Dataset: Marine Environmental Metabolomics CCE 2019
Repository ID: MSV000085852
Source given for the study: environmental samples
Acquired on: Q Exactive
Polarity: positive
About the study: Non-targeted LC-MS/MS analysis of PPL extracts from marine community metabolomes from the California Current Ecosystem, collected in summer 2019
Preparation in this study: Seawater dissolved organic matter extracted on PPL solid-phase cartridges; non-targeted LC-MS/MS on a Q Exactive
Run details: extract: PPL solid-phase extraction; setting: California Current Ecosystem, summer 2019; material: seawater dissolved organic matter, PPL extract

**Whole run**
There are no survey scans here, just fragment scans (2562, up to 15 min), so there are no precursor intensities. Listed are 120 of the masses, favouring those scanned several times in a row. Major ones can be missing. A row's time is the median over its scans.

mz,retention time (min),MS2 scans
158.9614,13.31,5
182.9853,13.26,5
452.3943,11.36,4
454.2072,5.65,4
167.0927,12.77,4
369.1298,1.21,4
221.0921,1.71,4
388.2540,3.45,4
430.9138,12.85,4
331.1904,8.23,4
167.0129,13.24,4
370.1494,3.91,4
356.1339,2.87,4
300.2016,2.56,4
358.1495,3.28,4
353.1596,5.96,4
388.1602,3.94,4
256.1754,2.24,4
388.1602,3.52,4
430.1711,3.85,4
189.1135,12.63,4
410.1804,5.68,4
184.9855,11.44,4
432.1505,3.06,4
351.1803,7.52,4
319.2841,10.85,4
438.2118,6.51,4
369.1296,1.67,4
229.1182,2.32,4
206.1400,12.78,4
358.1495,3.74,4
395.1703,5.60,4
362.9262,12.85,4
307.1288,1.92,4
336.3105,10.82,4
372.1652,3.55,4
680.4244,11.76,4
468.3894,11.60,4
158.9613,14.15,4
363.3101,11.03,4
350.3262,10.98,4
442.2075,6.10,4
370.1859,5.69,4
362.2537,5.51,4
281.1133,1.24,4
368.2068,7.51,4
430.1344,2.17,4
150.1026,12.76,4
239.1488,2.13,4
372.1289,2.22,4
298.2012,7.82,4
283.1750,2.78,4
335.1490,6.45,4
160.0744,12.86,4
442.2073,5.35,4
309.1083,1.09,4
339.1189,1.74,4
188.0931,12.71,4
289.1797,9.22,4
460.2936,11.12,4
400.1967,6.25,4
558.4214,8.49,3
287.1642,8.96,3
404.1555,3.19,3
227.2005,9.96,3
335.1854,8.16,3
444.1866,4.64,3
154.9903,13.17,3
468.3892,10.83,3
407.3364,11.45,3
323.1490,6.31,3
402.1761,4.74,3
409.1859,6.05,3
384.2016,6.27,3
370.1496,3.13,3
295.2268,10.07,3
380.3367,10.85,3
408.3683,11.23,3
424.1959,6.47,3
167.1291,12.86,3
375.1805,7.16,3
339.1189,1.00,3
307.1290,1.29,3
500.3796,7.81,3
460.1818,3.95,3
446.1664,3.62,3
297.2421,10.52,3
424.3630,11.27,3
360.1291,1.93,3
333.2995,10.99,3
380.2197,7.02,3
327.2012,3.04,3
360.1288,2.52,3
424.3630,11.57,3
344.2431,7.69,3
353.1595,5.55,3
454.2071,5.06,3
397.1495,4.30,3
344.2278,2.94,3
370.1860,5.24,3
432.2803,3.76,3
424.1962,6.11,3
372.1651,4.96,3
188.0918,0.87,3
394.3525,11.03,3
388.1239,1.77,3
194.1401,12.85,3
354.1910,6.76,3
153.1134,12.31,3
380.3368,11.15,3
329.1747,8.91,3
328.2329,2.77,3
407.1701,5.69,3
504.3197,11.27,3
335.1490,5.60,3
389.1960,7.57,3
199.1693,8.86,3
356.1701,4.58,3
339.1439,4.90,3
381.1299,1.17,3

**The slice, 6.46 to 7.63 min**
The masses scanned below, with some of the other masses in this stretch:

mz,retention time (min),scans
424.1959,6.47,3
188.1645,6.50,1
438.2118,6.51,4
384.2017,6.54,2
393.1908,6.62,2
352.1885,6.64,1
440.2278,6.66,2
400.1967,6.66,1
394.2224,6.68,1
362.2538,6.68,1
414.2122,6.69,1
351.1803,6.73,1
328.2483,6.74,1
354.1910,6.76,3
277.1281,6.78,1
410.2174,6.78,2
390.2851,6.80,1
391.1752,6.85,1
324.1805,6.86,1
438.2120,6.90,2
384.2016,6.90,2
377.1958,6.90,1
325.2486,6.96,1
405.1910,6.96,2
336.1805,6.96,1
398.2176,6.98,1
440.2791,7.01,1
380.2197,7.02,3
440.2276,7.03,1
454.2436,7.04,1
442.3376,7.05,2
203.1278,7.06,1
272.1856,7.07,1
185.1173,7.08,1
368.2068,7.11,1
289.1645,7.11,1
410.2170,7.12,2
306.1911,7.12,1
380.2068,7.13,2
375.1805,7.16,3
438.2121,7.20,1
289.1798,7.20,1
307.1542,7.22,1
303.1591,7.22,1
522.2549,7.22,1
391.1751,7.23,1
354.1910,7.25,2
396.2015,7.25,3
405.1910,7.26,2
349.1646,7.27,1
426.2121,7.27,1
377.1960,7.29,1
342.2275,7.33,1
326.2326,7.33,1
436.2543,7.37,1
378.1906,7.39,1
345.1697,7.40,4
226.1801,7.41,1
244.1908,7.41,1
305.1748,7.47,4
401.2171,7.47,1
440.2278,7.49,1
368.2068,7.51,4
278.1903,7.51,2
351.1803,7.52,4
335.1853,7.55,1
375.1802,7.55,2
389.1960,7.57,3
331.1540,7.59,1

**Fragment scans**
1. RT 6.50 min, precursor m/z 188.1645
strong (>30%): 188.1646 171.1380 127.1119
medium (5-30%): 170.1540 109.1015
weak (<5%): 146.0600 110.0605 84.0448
Losses from the precursor: NH3 to 171.1380, H2O to 170.1540. [M+H]+ of C10H21NO2; best candidate, uncertain: NAE 8:0, CCCCCCCC(=O)NCCO. Confidence 0.56.
Chance of each structure for C10H21NO2 [M+H]+: 0.56 NAE 8:0, CCCCCCCC(=O)NCCO; 0.03 2-aminoethyl octanoate, CCCCCCCC(=O)OCCN (in silico); 0.41 none of these

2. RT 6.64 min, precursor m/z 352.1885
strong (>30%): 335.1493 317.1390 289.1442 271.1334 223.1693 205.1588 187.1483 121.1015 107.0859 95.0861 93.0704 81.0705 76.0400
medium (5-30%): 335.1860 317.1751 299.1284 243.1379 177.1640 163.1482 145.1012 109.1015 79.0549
Low-mass fragments fit 121.1015 C9H13+, 107.0859 C8H11+, 95.0861 C7H11+, 93.0704 C7H9+, 81.0705 C6H9+. No formula scored well. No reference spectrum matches.

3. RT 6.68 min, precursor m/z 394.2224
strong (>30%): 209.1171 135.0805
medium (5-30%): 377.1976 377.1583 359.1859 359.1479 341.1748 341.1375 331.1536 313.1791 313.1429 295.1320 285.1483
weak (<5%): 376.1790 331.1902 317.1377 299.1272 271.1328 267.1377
Losses from the precursor: H2O + NH3 to 359.1859. Likely Bisphenol A bis(2,3-dihydroxypropyl) ether, CC(C)(c1ccc(OCC(O)CO)cc1)c1ccc(OCC(O)CO)cc1 or a close isomer (C21H28O6, [M+NH4]+). Confidence 0.90. Likely class: Benzene and substituted derivatives.
Chance of each structure for C21H28O6 [M+NH4]+: 0.45 Bisphenol A bis(2,3-dihydroxypropyl) ether, CC(C)(c1ccc(OCC(O)CO)cc1)c1ccc(OCC(O)CO)cc1; 0.55 none of these

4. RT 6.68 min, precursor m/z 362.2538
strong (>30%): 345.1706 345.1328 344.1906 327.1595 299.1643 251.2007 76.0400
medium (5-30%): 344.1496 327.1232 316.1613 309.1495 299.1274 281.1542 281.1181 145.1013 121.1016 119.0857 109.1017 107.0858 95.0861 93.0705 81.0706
Low-mass fragments fit 121.1016 C9H13+, 119.0857 C9H11+, 109.1017 C8H13+, 107.0858 C8H11+, 95.0861 C7H11+. No formula scored well. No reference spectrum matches.

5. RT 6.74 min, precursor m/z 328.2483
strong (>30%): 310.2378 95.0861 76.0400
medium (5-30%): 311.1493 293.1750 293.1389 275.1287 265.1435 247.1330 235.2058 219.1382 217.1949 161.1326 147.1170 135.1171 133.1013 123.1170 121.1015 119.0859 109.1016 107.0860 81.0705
Losses from the precursor: H2O to 310.2378. Fragment formulas: 310.2378 C18H32NO3+, 95.0861 C7H11+, 76.0400 C2H6NO2+. C18H34NO4+; most likely C18H33NO4 as [M+H]+. No structure assigned. Confidence 0.97. Likely class: Carboxylic acids and derivatives.

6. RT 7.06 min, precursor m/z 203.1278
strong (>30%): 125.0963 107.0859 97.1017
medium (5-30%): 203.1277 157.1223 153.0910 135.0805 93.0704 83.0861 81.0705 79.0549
[M+H]+ of C10H18O4; a weak lead is COC(=O)CCCCCCCC(=O)O or something close to it. Confidence 0.52.
Chance of each structure for C10H18O4 [M+H]+: 0.39 COC(=O)CCCCCCCC(=O)O; 0.09 Sebacic acid, O=C(O)CCCCCCCCC(=O)O; 0.52 none of these

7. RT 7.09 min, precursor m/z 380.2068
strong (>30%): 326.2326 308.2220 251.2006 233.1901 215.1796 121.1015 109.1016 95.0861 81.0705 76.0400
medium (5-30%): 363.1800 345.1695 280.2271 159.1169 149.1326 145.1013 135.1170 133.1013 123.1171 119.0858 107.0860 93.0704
Losses from the precursor: NH3 to 363.1800, H2O + NH3 to 345.1695. Peaks explained: 251.2006 C16H27O2+, 233.1901 C16H25O+, 95.0861 C7H11+. Ion formula probably C20H30NO6+. Confidence 0.79.

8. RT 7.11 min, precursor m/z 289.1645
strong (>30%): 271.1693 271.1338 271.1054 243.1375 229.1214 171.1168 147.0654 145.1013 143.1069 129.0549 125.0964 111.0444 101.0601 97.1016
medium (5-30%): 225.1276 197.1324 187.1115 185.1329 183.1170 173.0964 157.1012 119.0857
Losses from the precursor: C6H10O4 to 143.1069. Assigned ions: 125.0964 C8H13O+, 111.0444 C6H7O2+, 101.0601 C5H9O2+, 97.1016 C7H13+. Ion formula probably C14H25O6+. Confidence 0.76.

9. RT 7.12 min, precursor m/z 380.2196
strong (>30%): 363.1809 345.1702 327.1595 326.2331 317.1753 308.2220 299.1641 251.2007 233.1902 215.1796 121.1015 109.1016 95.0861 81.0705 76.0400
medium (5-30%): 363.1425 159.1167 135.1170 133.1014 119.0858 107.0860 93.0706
Low-mass fragments fit 133.1014 C10H13+, 121.1015 C9H13+, 109.1016 C8H13+, 95.0861 C7H11+, 81.0705 C6H9+. No formula scored well. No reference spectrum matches.

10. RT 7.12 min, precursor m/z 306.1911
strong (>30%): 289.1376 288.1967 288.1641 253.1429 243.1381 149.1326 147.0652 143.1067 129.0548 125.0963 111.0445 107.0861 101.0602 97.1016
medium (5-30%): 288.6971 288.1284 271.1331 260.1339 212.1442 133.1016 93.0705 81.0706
Ion formula probably C14H28NO6+. Confidence 0.84.
Chance of each structure for C14H24O6 [M+NH4]+: 0.09 Mono(2-ethyl-5-carboxypentyl) adipate, CCC(CCCC(=O)O)COC(=O)CCCCC(=O)O; 0.04 2-hydroxy-2-(4-hydroxyheptyl)-1,3-dioxonane-4,9-dione, CCCC(O)CCCC1(O)OC(=O)CCCCC(=O)O1; 0.04 2-hydroxy-2-(2-hydroxyheptyl)-1,3-dioxonane-4,9-dione, CCCCCC(O)CC1(O)OC(=O)CCCCC(=O)O1; 0.83 none of these

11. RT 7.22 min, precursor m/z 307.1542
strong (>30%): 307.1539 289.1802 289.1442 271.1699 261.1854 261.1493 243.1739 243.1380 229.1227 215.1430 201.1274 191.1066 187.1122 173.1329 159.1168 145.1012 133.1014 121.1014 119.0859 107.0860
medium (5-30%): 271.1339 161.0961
Losses from the precursor: H2O to 289.1442, 2 H2O to 271.1339, CH2O2 to 261.1493, CH2O2 + H2O to 243.1380. C17H23O5+; most likely C17H22O5 as [M+H]+. No structure assigned. Confidence 0.79.

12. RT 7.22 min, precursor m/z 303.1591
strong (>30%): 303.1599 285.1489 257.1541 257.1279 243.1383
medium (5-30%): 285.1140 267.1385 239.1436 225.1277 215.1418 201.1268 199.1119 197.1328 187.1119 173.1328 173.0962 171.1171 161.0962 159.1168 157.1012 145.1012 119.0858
Losses from the precursor: H2O to 285.1489, CH2O2 to 257.1541, C2H4O2 to 243.1383, C6H10O4 to 157.1012. The ion is C18H23O4+. Confidence 1.00.

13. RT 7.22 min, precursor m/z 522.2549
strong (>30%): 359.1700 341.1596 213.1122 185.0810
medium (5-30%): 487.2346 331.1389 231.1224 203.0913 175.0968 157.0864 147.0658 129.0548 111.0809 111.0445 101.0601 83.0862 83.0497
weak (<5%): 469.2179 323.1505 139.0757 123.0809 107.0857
Ion formula probably C23H40NO12+.

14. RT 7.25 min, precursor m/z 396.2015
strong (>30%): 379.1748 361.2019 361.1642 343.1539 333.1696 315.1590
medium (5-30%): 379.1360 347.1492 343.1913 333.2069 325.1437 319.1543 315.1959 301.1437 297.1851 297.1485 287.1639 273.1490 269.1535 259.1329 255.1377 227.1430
Losses from the precursor: NH3 to 379.1748, H2O + NH3 to 361.1642. C20H30NO7+; most likely C20H26O7 as [M+NH4]+. No structure assigned. Confidence 0.99.

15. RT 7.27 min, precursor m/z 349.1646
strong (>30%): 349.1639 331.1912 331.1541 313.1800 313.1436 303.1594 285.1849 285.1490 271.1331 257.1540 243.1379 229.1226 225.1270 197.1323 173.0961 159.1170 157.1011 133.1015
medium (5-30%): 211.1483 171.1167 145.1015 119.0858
Losses from the precursor: H2O to 331.1541, 2 H2O to 313.1436, CH2O2 to 303.1594, CH2O2 + H2O to 285.1490. C19H25O6+; most likely C19H24O6 as [M+H]+. No structure assigned. Confidence 0.88.

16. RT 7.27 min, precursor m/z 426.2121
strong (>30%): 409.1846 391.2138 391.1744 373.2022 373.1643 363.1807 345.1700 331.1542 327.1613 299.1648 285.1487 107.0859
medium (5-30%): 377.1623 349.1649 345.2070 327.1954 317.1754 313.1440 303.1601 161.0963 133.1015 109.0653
C21H32NO8+; most likely C21H28O8 as [M+NH4]+. No structure assigned. Confidence 0.97.

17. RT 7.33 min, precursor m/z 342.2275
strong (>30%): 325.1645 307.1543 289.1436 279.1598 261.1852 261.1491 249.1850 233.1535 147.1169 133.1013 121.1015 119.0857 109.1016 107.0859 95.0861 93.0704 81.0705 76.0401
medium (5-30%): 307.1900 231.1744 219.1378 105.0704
Losses from the precursor: H2O + NH3 to 307.1900. A weak lead: FA 16:2;O2 amide of glycine, C18H31NO5, [M+H]+. Confidence 0.61.

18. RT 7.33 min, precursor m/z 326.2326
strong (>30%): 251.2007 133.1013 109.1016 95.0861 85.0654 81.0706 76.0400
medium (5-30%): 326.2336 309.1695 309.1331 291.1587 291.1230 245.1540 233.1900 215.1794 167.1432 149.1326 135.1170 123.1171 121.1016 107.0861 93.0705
Losses from the precursor: C2H5NO2 to 251.2007. A weak lead: FA 16:2;O amide of glycine, C18H31NO4, [M+H]+. Confidence 0.68.

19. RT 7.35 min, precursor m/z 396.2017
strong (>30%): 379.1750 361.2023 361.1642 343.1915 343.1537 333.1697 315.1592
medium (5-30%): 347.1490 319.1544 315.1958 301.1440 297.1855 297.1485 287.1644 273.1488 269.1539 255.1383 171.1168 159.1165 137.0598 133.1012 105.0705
Losses from the precursor: NH3 to 379.1750. C20H30NO7+; most likely C20H26O7 as [M+NH4]+. No structure assigned. Confidence 0.98.

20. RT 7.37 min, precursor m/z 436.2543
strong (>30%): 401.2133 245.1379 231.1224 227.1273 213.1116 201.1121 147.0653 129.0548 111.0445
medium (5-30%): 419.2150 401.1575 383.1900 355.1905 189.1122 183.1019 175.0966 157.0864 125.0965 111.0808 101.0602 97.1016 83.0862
[M+NH4]+ of C20H34O9; best candidate, uncertain: (AA-BD)2 linear, O=C(O)CCCCC(=O)OCCCCOC(=O)CCCCC(=O)OCCCCO. Confidence 0.58.
Chance of each structure for C20H34O9 [M+NH4]+: 0.58 (AA-BD)2 linear, O=C(O)CCCCC(=O)OCCCCOC(=O)CCCCC(=O)OCCCCO; 0.42 none of these

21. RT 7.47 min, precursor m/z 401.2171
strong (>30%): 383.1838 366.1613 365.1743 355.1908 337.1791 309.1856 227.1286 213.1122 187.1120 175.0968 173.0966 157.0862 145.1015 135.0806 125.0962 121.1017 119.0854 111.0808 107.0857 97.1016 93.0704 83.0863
Assigned ions: 125.0962 C8H13O+, 111.0808 C7H11O+, 97.1016 C7H13+, 83.0863 C6H11+. Ion formula probably C20H33O8+. Confidence 0.60.

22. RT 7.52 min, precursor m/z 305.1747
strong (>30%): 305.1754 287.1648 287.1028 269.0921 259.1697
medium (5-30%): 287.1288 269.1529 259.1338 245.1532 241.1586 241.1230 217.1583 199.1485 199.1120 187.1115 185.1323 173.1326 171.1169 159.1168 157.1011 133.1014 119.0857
Losses from the precursor: H2O to 287.1648, CH2O2 to 259.1697, C2H6O to 259.1338, CH2O2 + H2O to 241.1586. The ion is C18H25O4+. Confidence 1.00.

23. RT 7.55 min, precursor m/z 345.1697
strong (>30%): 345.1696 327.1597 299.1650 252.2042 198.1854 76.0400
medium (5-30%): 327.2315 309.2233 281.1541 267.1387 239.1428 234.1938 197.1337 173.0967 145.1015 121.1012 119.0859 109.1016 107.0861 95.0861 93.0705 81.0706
Losses from the precursor: H2O to 327.1597, CH2O2 to 299.1650, CH2O2 + H2O to 281.1541. The ion is C20H25O5+. Confidence 0.96.

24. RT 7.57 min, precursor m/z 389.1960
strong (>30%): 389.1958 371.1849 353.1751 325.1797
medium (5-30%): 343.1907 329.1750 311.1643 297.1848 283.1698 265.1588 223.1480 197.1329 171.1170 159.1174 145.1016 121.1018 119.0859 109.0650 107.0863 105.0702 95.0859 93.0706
Losses from the precursor: 2 H2O to 353.1751, CH2O2 to 343.1907, C2H4O2 to 329.1750, CH2O2 + H2O to 325.1797. Fragments: 353.1751 C22H25O4+, 325.1797 C21H25O3+. C22H29O6+; most likely C22H28O6 as [M+H]+. No structure assigned. Confidence 0.78.

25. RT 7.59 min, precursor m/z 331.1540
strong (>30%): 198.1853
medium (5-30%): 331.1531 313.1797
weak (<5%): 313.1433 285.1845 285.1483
The ion is C19H23O5+. This scan alone may not settle the call. Much of the strong signal is not assigned to this ion.

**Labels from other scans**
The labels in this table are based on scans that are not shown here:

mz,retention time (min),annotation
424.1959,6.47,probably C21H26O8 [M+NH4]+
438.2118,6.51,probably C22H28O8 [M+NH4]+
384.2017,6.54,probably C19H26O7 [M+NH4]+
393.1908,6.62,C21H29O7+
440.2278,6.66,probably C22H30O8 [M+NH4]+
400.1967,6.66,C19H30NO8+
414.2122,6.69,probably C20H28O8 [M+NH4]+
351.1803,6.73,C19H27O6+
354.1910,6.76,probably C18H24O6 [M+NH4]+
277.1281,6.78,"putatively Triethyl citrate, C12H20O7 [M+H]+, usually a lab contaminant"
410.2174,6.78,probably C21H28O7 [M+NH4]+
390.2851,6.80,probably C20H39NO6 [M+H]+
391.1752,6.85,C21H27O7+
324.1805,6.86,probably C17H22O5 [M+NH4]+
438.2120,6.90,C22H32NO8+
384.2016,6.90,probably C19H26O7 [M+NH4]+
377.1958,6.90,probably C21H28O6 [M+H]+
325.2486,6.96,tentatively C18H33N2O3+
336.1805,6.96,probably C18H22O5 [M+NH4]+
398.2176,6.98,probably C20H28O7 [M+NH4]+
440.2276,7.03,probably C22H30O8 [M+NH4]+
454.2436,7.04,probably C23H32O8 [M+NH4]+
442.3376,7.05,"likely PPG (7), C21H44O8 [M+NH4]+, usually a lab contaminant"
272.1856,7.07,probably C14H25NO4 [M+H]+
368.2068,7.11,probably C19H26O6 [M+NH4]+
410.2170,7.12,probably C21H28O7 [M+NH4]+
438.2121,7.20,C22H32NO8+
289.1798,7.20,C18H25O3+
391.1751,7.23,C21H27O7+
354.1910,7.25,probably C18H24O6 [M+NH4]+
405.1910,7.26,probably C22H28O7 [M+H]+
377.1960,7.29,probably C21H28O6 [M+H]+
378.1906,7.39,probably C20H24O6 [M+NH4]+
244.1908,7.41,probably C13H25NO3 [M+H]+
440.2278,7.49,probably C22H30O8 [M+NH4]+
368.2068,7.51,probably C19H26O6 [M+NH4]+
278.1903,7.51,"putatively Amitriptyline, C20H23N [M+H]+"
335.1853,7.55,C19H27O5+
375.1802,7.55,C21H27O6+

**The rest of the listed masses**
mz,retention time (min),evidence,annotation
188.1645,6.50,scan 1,"tentatively NAE 8:0, C10H21NO2 [M+H]+"
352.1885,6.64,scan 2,not assigned
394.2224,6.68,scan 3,"likely Bisphenol A bis(2,3-dihydroxypropyl) ether or an isomer, C21H28O6 [M+NH4]+, usually a lab contaminant"
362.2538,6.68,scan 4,not assigned
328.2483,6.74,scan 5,probably C18H33NO4 [M+H]+
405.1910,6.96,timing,probably [M+H-H2O]+ of the molecule that gives 440.2276 (C22H30O8)
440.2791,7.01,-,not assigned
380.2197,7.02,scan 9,not assigned
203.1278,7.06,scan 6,"tentatively COC(=O)CCCCCCCC(=O)O or an isomer, C10H18O4 [M+H]+"
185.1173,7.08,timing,probably [M+H-H2O]+ of the molecule that gives 203.1278 (tentatively COC(=O)CCCCCCCC(=O)O or an isomer)
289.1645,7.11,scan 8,tentatively C14H25O6+
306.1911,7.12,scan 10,tentatively C14H28NO6+
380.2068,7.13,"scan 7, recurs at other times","tentatively C20H30NO6+ (perhaps background, or a peak's tail)"
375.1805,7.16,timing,probably [M+H-H2O]+ of the molecule that gives 410.2170 (C21H28O7)
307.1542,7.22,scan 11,probably C17H22O5 [M+H]+
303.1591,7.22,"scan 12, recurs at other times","C18H23O4+ (perhaps background, or a peak's tail)"
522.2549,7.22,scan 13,tentatively C23H40NO12+
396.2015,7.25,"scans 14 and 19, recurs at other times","probably C20H26O7 [M+NH4]+ (perhaps background, or a peak's tail)"
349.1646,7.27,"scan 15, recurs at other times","probably C19H24O6 [M+H]+ (perhaps background, or a peak's tail)"
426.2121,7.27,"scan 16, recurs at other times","probably C21H28O8 [M+NH4]+ (perhaps background, or a peak's tail)"
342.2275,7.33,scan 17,"tentatively FA 16:2;O2 amide of glycine, C18H31NO5 [M+H]+"
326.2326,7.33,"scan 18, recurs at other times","tentatively FA 16:2;O amide of glycine, C18H31NO4 [M+H]+ (perhaps background, or a peak's tail)"
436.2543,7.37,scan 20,"tentatively (AA-BD)2 linear, C20H34O9 [M+NH4]+, usually a lab contaminant"
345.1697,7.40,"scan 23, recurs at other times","C20H25O5+ (perhaps background, or a peak's tail)"
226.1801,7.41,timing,probably [M+H-H2O]+ of the molecule that gives 244.1908 (C13H25NO3)
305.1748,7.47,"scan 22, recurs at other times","C18H25O4+ (perhaps background, or a peak's tail)"
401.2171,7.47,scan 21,tentatively C20H33O8+
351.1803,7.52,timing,probably [M+H]+ of the molecule that gives 368.2068 (C19H26O6)
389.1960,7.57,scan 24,probably C22H28O6 [M+H]+
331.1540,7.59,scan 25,probably C19H23O5+ (the spectrum may be mixed)

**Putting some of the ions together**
- At 7.03 min, 2 masses probably come from one molecule, C22H30O8: 440.2276 [M+NH4]+ and 405.1910 [M+H-H2O]+.
- At 7.06 min, 2 masses probably come from one molecule, tentatively COC(=O)CCCCCCCC(=O)O or an isomer (C10H18O4): 203.1278 [M+H]+ and 185.1173 [M+H-H2O]+.
- At 7.12 min, 2 masses probably come from one molecule, C21H28O7: 410.2170 [M+NH4]+ and 375.1805 [M+H-H2O]+.
- At 7.41 min, 2 masses probably come from one molecule, C13H25NO3: 244.1908 [M+H]+ and 226.1801 [M+H-H2O]+.
- At 7.51 min, 2 masses probably come from one molecule, C19H26O6: 368.2068 [M+NH4]+ and 351.1803 [M+H]+.